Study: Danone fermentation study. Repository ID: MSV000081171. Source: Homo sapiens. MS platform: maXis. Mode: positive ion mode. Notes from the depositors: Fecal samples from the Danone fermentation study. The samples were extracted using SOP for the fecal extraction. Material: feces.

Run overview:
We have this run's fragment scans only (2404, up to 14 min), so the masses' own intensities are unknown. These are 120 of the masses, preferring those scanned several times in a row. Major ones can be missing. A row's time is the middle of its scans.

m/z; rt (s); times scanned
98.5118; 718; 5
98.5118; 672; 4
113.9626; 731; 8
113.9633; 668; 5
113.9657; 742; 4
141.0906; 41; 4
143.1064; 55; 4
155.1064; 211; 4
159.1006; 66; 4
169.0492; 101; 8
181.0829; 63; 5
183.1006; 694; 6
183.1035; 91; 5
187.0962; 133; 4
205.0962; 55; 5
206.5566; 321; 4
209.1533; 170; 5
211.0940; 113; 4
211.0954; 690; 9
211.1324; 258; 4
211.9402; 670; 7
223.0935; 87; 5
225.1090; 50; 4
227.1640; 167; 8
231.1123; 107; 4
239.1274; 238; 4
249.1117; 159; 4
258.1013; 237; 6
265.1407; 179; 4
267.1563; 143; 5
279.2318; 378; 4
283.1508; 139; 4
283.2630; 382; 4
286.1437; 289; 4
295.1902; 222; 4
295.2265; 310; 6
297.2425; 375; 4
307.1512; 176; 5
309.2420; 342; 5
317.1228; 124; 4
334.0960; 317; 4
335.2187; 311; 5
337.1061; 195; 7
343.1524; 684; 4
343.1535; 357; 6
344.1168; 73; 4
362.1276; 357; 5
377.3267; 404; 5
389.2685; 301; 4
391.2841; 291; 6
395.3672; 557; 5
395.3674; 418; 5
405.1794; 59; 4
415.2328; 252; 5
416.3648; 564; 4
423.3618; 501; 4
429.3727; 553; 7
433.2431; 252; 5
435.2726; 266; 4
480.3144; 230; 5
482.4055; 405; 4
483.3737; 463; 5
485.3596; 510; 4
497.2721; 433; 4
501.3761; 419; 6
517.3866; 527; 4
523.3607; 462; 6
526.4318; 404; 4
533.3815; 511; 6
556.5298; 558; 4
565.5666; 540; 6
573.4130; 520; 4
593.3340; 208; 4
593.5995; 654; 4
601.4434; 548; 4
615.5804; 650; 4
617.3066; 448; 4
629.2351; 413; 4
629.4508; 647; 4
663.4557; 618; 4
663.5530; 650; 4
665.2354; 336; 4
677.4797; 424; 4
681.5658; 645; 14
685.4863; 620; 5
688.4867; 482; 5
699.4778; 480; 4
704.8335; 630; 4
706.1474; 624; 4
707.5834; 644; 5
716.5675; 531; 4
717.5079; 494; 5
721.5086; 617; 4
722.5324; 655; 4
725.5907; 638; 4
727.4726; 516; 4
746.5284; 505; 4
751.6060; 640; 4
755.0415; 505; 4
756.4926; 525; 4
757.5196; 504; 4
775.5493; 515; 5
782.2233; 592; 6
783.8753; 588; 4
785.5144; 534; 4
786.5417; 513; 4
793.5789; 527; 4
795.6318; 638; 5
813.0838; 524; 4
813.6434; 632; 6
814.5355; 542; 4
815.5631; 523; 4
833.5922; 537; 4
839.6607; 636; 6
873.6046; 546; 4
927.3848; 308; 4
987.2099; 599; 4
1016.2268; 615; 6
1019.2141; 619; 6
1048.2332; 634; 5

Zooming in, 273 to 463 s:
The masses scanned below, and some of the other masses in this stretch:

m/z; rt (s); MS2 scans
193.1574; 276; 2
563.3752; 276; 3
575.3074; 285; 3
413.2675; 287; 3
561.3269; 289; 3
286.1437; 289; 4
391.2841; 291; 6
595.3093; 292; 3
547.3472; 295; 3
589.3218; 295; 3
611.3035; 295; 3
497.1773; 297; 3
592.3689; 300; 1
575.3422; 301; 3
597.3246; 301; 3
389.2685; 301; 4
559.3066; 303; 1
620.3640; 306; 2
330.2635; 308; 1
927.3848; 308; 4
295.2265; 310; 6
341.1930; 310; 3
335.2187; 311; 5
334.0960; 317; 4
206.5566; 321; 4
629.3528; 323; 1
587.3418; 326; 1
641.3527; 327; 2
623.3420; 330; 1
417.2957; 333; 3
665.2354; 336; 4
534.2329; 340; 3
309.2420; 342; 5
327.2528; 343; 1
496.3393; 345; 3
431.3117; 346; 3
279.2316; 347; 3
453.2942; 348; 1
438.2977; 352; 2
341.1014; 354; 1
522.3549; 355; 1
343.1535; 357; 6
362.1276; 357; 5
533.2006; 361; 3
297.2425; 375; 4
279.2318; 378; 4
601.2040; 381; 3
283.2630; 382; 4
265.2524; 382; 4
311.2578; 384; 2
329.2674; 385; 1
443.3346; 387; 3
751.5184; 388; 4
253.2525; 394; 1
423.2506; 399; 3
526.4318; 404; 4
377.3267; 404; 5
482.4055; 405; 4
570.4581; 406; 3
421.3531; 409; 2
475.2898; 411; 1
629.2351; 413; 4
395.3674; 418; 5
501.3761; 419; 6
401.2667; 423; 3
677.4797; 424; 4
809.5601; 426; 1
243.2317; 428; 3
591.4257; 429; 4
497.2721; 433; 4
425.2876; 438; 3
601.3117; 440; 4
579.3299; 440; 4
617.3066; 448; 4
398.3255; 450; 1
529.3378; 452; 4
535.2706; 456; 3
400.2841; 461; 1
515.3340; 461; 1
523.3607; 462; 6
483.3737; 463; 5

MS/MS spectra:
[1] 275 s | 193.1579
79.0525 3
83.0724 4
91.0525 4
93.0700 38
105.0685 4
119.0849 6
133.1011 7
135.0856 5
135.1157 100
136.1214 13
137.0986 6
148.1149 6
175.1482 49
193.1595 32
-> Ion C13H21O+, likely [M+H]+ of C13H20O; structure open. A better scan would help confirm this. Confidence 0.87.
Structure candidates for C13H20O [M+H]+, most likely first: 1-(3-methyl-6-prop-1-en-2-ylcyclohex-2-en-1-yl)propan-2-one, C=C(C)C1CCC(C)=CC1CC(C)=O 0.15; CC(=O)CCC1=C(C)C=CCC1(C)C 0.06; 4-(6,6-dimethyl-2-bicyclo[3.1.1]hept-2-enyl)butan-2-one, CC(=O)CCC1=CCC2CC1C2(C)C 0.04; not listed 0.75
Assigned peaks: 193.1595: precursor; 175.1482: C13H19+; 135.1157: C10H15+; 133.1011: C10H13+; 119.0849: C9H11+; 93.0700: C7H9+

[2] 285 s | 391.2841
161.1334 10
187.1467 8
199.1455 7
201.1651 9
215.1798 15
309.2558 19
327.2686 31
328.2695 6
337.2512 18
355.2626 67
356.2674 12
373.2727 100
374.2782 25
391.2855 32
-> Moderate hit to 12-Ketolithocholic acid, CC(CCC(=O)O)C1CCC2C3CCC4CC(O)CCC4(C)C3CC(=O)C12C; C24H38O4 as [M+H]+. The formula is firmer than the structure. The spectrum does not separate it from 3a,7k-chenodeoxy-cholic-acid (CC(CCC(=O)O)C1CCC2C3C(=O)CC4CC(O)CCC4(C)C3CCC12C). Class: Lipids and lipid-like molecules / Steroids and steroid derivatives.
Assigned peaks: 391.2855: precursor; 373.2727: C24H37O3+; 355.2626: C24H35O2+; 337.2512: C24H33O+; 327.2686: C23H35O+; 309.2558: C23H33+; 215.1798: C16H23+

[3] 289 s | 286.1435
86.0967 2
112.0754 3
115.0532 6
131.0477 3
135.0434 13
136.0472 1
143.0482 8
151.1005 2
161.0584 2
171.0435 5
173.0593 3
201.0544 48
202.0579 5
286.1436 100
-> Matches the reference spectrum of Piperine. Formula C17H19NO3, ion [M+H]+, structure O=C(C=CC=Cc1ccc2c(c1)OCO2)N1CCCCC1. Class: Alkaloids and derivatives.
Assigned peaks: 286.1436: precursor; 201.0544: C12H9O3+ (piece *C(=O)C=CC=Cc1ccc2c(c1)OCO2); 173.0593: C11H9O2+ (piece *C=CC=Cc1ccc2c(c1)OCO2); 171.0435: C11H7O2+; 143.0482: C10H7O+; 135.0434: C8H7O2+; 115.0532: C9H7+; 112.0754: C6H10NO+ (piece *C(=O)N1CCCCC1); 86.0967: C5H12N+ (piece *N1CCCCC1)

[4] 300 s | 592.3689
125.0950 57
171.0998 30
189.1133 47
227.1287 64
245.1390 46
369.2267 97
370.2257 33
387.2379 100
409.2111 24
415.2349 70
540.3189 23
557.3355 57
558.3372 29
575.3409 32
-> The ion is C29H54NO11+. Confidence 0.96.
Assigned peaks: 575.3409: C29H51O11+; 558.3372: C29H50O10+•; 387.2379: C20H35O7+; 369.2267: C20H33O6+; 245.1390: C12H21O5+; 227.1287: C15H17NO+•; 189.1133: C12H15NO+•; 125.0950: C8H13O+

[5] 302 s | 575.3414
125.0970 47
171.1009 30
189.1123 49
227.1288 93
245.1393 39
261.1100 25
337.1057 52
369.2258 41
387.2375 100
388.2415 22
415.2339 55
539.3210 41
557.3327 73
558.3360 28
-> Ion C29H51O11+, likely [M+H]+ of C29H50O11; structure open. Confidence 0.92. Likely class: Glycerolipids.
Assigned peaks: 557.3327: C29H49O10+; 539.3210: C29H47O9+; 415.2339: C21H35O8+; 387.2375: C20H35O7+; 369.2258: C20H33O6+; 261.1100: C15H17O4+; 189.1123: C9H17O4+; 171.1009: C9H15O3+

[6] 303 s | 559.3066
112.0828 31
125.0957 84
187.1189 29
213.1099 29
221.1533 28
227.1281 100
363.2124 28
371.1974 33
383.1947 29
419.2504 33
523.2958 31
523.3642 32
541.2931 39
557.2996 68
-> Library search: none. No formula scored well. Precursor loses H2O to 541.2931.

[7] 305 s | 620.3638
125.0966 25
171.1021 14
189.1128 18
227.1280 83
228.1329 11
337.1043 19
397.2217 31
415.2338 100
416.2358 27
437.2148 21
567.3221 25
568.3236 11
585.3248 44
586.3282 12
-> The ion is C30H54NO12+. Confidence 0.93.
Assigned peaks: 585.3248: C30H49O11+; 415.2338: C21H35O8+; 397.2217: C21H33O7+; 337.1043: C20H17O5+; 227.1280: C12H19O4+; 189.1128: C9H17O4+; 171.1021: C9H15O3+; 125.0966: C8H13O+

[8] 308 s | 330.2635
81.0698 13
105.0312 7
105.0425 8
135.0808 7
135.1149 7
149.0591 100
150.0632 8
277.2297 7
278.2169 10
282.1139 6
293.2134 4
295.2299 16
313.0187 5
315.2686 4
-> The ion is C18H36NO4+. Confidence 0.98.
Assigned peaks: 149.0591: C9H9O2+; 135.0808: C9H11O+; 81.0698: C6H9+

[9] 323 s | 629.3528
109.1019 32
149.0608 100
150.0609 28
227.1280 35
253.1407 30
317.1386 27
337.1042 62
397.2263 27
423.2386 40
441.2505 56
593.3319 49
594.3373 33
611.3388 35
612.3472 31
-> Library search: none. No formula scored well. Precursor loses H2O to 611.3388, 2 H2O to 593.3319.

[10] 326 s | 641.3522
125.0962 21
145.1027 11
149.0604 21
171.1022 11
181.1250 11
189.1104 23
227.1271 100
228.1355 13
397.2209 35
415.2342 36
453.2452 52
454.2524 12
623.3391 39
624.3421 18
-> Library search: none. No formula scored well. Precursor loses H2O to 623.3391. Small ions: 125.0962 C8H13O+.

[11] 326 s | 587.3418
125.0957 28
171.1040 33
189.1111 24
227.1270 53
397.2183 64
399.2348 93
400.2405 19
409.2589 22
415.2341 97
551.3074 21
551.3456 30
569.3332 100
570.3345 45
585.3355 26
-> Ion formula probably C30H51O11+. This spectrum alone may not be enough to confirm it.

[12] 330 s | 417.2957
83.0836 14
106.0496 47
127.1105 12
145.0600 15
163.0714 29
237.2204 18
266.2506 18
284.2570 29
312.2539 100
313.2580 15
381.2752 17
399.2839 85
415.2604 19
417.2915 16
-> Ion C21H41N2O6+, likely [M+H]+ of C21H40N2O6; structure open. Confidence 0.92. Likely class: Carboxylic acids and derivatives.
Structure candidates for C21H40N2O6 [M+H]+, most likely first: CCCCCCCCCCCCCC(O)CC(=O)NCC(=O)NC(CO)C(=O)O (in silico) 0.20; CC(C)CCCCCCCCCCC(O)CC(=O)NCC(=O)NC(CO)C(=O)O (in silico) 0.04; not listed 0.76
Assigned peaks: 417.2915: precursor; 399.2839: C21H39N2O5+; 381.2752: C21H37N2O4+; 312.2539: C18H34NO3+; 284.2570: C17H34NO2+; 237.2204: C16H29O+; 163.0714: C5H11N2O4+; 145.0600: C5H9N2O3+; 127.1105: C8H15O+; 106.0496: C3H8NO3+

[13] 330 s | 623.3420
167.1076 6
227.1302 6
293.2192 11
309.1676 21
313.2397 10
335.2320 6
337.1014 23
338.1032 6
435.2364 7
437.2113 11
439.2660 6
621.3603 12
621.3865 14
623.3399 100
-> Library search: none. No formula scored well.

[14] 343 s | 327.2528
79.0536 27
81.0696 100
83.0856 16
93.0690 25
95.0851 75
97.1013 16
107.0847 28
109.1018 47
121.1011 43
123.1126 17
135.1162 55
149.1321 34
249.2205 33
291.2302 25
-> Ion C19H35O4+, likely [M+H]+ of C19H34O4; structure open. Confidence 0.81. Likely class: Fatty Acyls.
Assigned peaks: 291.2302: C19H31O2+; 249.2205: C17H29O+; 149.1321: C11H17+; 135.1162: C10H15+; 121.1011: C9H13+; 109.1018: C8H13+; 107.0847: C8H11+; 97.1013: C7H13+; 95.0851: C7H11+; 93.0690: C7H9+; 83.0856: C6H11+; 81.0696: C6H9+; 79.0536: C6H7+

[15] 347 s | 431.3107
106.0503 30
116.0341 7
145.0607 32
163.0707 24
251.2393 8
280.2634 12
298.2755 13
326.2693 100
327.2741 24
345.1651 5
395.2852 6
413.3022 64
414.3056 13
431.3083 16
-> Ion C22H43N2O6+, likely [M+H]+ of C22H42N2O6; structure open. Confidence 0.98. Likely class: Carboxylic acids and derivatives.
Structure candidates for C22H42N2O6 [M+H]+, most likely first: N-3-hydroxy-13-methyl-hexadecanoyl glycyl-serine, CC(C)CCCCCCCCCCCC(O)CC(=O)NCC(=O)NC(CO)C(=O)O 0.46; CCCCCCCCCCCCCCC(O)CC(=O)NCC(=O)NC(CO)C(=O)O (in silico) 0.04; not listed 0.50
Assigned peaks: 431.3083: precursor; 413.3022: C22H41N2O5+; 326.2693: C19H36NO3+; 280.2634: C18H34NO+; 163.0707: C5H11N2O4+; 145.0607: C5H9N2O3+; 116.0341: C4H6NO3+; 106.0503: C3H8NO3+

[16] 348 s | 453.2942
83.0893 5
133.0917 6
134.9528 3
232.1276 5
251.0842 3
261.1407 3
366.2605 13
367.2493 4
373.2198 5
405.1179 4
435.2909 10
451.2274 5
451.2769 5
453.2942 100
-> Appears at about the same time as scan 15, and the two masses fit one molecule, C22H42N2O6, as [M+H]+ there and [M+Na]+ here. The ion is then C22H42N2NaO6+.

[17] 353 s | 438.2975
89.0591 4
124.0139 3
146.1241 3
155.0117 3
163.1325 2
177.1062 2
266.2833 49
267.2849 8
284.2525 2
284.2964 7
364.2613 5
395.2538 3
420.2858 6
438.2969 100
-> Ion C21H45NO6P+, likely [M+H]+ of C21H44NO6P; structure open. Confidence 0.90. Likely class: Glycerophospholipids.
Assigned peaks: 438.2969: precursor; 420.2858: C21H43NO5P+; 395.2538: C19H40O6P+; 364.2613: C18H39NO4P+; 266.2833: C18H36N+; 163.1325: C8H19O3+

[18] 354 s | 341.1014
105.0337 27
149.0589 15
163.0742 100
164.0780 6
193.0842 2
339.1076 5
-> The ion is C19H17O6+. Confidence 0.98.
Assigned peaks: 163.0742: C10H11O2+; 149.0589: C9H9O2+; 105.0337: C7H5O+

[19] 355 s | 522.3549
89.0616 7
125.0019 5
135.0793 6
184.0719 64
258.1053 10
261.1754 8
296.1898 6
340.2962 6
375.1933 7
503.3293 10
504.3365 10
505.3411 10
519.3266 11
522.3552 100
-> The ion is C26H53NO7P+. Confidence 0.92. Likely class: Glycerophospholipids.
Assigned peaks: 522.3552: precursor; 184.0719: C5H15NO4P+; 135.0793: C9H11O+

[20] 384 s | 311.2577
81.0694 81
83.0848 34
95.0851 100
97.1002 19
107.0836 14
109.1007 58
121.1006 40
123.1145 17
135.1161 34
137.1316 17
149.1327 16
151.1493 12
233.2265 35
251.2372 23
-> The ion is C19H35O3+. Confidence 1.00. Likely class: Fatty Acyls.
Assigned peaks: 251.2372: C17H31O+; 233.2265: C17H29+; 149.1327: C11H17+; 137.1316: C10H17+; 135.1161: C10H15+; 121.1006: C9H13+; 109.1007: C8H13+; 97.1002: C7H13+; 95.0851: C7H11+; 83.0848: C6H11+; 81.0694: C6H9+

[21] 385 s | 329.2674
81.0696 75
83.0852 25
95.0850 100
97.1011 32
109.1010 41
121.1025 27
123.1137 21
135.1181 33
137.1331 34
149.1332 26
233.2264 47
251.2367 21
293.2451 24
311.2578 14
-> [M+H]+ of C19H36O4; a weak lead is Avocadene 1-acetate, C=CCCCCCCCCCCCC(O)CC(O)COC(C)=O or something close to it. Confidence 0.66. Likely class: Fatty Acyls.
Assigned peaks: 311.2578: C19H35O3+; 293.2451: C19H33O2+; 251.2367: C17H31O+; 233.2264: C17H29+; 137.1331: C10H17+; 109.1010: C8H13+; 97.1011: C7H13+; 95.0850: C7H11+; 83.0852: C6H11+; 81.0696: C6H9+

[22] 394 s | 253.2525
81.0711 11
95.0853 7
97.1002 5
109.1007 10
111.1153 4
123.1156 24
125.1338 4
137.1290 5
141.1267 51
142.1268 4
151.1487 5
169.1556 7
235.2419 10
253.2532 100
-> The ion is C17H33O+. Possibly formed in the source. Confidence 0.95.
Assigned peaks: 253.2532: precursor; 235.2419: C17H31+; 151.1487: C11H19+; 141.1267: C9H17O+; 123.1156: C9H15+; 109.1007: C8H13+; 97.1002: C7H13+; 95.0853: C7H11+

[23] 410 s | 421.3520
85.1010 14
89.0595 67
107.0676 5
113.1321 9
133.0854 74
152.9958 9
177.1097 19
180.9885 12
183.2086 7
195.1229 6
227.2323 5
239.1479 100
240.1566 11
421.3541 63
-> Ion C23H49O6+, likely [M+H]+ of C23H48O6; structure open. Confidence 0.95. Likely class: Organooxygen compounds.
Structure candidates for C23H48O6 [M+H]+, most likely first: 2-[2-[2-[2-(2-tridecoxyethoxy)ethoxy]ethoxy]ethoxy]ethanol, CCCCCCCCCCCCCOCCOCCOCCOCCOCCO 0.46; CC(C)CC(C)CC(C)CC(C)COCCOCCOCCOCCOCCO 0.04; CC(C)CC(C)CCCC(C)CCOCCOCCOCCOCCOCCO 0.03; not listed 0.47
Assigned peaks: 421.3541: precursor; 239.1479: C10H23O6+; 195.1229: C8H19O5+; 113.1321: C8H17+; 85.1010: C6H13+

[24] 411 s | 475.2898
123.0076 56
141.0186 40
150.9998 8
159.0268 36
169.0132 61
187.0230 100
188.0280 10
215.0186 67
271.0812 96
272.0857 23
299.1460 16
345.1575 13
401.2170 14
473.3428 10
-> Ion C24H43O9+, likely [M+H]+ of C24H42O9; structure open. Confidence 0.95. Likely class: Carboxylic acids and derivatives.
Structure candidates for C24H42O9 [M+H]+, most likely first: CCCCOC(=O)CC(C(=O)OCCCC)C(C(=O)OCCCC)C(O)C(=O)OCCCC (in silico) 0.15; not listed 0.85
Assigned peaks: 401.2170: C20H33O8+; 215.0186: C8H7O7+; 187.0230: C7H7O6+; 169.0132: C7H5O5+; 141.0186: C6H5O4+

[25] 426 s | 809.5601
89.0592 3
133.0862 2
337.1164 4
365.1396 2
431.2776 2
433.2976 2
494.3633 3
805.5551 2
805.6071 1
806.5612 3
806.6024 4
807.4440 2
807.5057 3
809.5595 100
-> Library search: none. No formula scored well. Small ions: 133.0862 C6H13O3+, 89.0592 C4H9O2+.

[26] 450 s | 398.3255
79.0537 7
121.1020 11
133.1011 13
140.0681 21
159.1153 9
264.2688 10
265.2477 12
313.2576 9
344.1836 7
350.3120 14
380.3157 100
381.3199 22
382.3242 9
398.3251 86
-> Ion formula probably C23H44NO4+. Confidence 0.84.
Assigned peaks: 398.3251: precursor; 380.3157: C23H42NO3+; 264.2688: C18H34N+; 133.1011: C10H13+; 79.0537: C6H7+

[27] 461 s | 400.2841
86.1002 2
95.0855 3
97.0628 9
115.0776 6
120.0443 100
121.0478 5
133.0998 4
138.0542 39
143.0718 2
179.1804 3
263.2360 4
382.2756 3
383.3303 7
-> Ion C25H38NO3+, likely [M+H]+ of C25H37NO3; structure open. Confidence 0.78. Likely class: Benzene and substituted derivatives.
Assigned peaks: 263.2360: C18H31O+; 138.0542: C7H8NO2+; 120.0443: C7H6NO+

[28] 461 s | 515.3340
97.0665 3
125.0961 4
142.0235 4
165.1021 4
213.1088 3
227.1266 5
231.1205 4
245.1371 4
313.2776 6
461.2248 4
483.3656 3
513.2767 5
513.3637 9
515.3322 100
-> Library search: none. No formula scored well. Small ions: 165.1021 C9H13N2O+, 125.0961 C8H13O+.

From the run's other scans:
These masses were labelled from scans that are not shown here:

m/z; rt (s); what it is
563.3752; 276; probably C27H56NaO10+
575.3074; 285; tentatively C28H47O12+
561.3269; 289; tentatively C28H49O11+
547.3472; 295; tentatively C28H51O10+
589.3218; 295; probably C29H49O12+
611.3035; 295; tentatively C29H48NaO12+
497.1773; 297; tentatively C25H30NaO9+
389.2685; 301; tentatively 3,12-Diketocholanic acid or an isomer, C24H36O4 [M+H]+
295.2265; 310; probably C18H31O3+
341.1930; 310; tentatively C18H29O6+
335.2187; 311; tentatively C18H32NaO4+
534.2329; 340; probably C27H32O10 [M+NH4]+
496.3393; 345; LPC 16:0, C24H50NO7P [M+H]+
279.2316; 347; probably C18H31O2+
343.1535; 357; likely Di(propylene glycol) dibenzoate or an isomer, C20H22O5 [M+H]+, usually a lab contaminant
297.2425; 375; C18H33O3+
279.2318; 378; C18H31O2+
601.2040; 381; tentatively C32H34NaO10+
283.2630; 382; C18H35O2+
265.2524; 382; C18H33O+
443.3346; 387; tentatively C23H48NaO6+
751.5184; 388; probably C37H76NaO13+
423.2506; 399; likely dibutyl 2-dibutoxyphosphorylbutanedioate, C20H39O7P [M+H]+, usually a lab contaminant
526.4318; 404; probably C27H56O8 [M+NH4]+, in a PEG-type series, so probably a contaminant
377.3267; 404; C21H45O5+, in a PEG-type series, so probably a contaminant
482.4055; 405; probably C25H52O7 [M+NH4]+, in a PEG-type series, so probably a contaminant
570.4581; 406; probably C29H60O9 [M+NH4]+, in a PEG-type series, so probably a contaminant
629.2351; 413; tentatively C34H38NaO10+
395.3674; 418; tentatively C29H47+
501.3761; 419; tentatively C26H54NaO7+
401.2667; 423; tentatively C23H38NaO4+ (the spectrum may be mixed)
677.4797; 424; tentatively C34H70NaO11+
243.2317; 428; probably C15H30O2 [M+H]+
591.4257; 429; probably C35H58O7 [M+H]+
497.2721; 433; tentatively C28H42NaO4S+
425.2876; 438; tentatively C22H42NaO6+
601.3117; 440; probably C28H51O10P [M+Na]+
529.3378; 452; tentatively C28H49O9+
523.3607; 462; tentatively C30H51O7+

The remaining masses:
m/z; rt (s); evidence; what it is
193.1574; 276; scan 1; probably C13H20O [M+H]+
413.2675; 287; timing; probably [M+Na]+ of the molecule that gives 391.2841 (tentatively 12-Ketolithocholic acid or an isomer)
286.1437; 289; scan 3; putatively Piperine, C17H19NO3 [M+H]+
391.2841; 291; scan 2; tentatively 12-Ketolithocholic acid or an isomer, C24H38O4 [M+H]+
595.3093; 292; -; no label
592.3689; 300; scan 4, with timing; probably [M+NH4]+ of the molecule that gives 575.3422 (C29H50O11)
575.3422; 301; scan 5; probably C29H50O11 [M+H]+
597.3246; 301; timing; probably [M+Na]+ of the molecule that gives 575.3422 (C29H50O11)
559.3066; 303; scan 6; no label
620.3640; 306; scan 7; C30H54NO12+
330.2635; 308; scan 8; C18H36NO4+
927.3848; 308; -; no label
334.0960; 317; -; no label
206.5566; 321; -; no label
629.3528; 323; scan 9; no label
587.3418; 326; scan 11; tentatively C30H51O11+
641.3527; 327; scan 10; no label
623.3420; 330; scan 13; no label
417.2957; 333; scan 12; probably C21H40N2O6 [M+H]+
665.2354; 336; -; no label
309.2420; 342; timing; probably [M+H-H2O]+ of the molecule that gives 327.2528 (C19H34O4)
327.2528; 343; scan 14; probably C19H34O4 [M+H]+
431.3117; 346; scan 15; probably C22H42N2O6 [M+H]+
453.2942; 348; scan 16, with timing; probably [M+Na]+ of the molecule that gives 431.3117 (C22H42N2O6)
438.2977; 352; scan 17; probably C21H44NO6P [M+H]+
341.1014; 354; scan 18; C19H17O6+
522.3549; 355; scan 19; C26H53NO7P+
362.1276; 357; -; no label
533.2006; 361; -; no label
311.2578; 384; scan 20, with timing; probably [M+H-H2O]+ of the molecule that gives 329.2674 (tentatively Avocadene 1-acetate or an isomer)
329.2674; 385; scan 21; tentatively Avocadene 1-acetate or an isomer, C19H36O4 [M+H]+
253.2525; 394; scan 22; probably C17H33O+
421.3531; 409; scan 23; probably C23H48O6 [M+H]+, in a PEG-type series, so probably a contaminant
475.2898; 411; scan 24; probably C24H42O9 [M+H]+
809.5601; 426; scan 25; no label
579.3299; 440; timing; probably [M+H]+ of the molecule that gives 601.3117 (C28H51O10P)
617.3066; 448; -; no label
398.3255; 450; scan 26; tentatively C23H44NO4+
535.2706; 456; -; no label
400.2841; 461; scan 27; probably C25H37NO3 [M+H]+
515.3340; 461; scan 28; no label
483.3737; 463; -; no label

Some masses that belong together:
- At 291 s, 2 masses probably come from one molecule, tentatively 12-Ketolithocholic acid or an isomer (C24H38O4): 391.2841 [M+H]+ and 413.2675 [M+Na]+.
- At 301 s, 3 masses probably come from one molecule, C29H50O11: 575.3422 [M+H]+, 597.3246 [M+Na]+ and 592.3689 [M+NH4]+.
- At 343 s, 2 masses probably come from one molecule, C19H34O4: 327.2528 [M+H]+ and 309.2420 [M+H-H2O]+.
- At 346 s, 2 masses probably come from one molecule, C22H42N2O6: 431.3117 [M+H]+ and 453.2942 [M+Na]+.
- At 385 s, 2 masses probably come from one molecule, tentatively Avocadene 1-acetate or an isomer (C19H36O4): 329.2674 [M+H]+ and 311.2578 [M+H-H2O]+.
- At 440 s, 2 masses probably come from one molecule, C28H51O10P: 601.3117 [M+Na]+ and 579.3299 [M+H]+.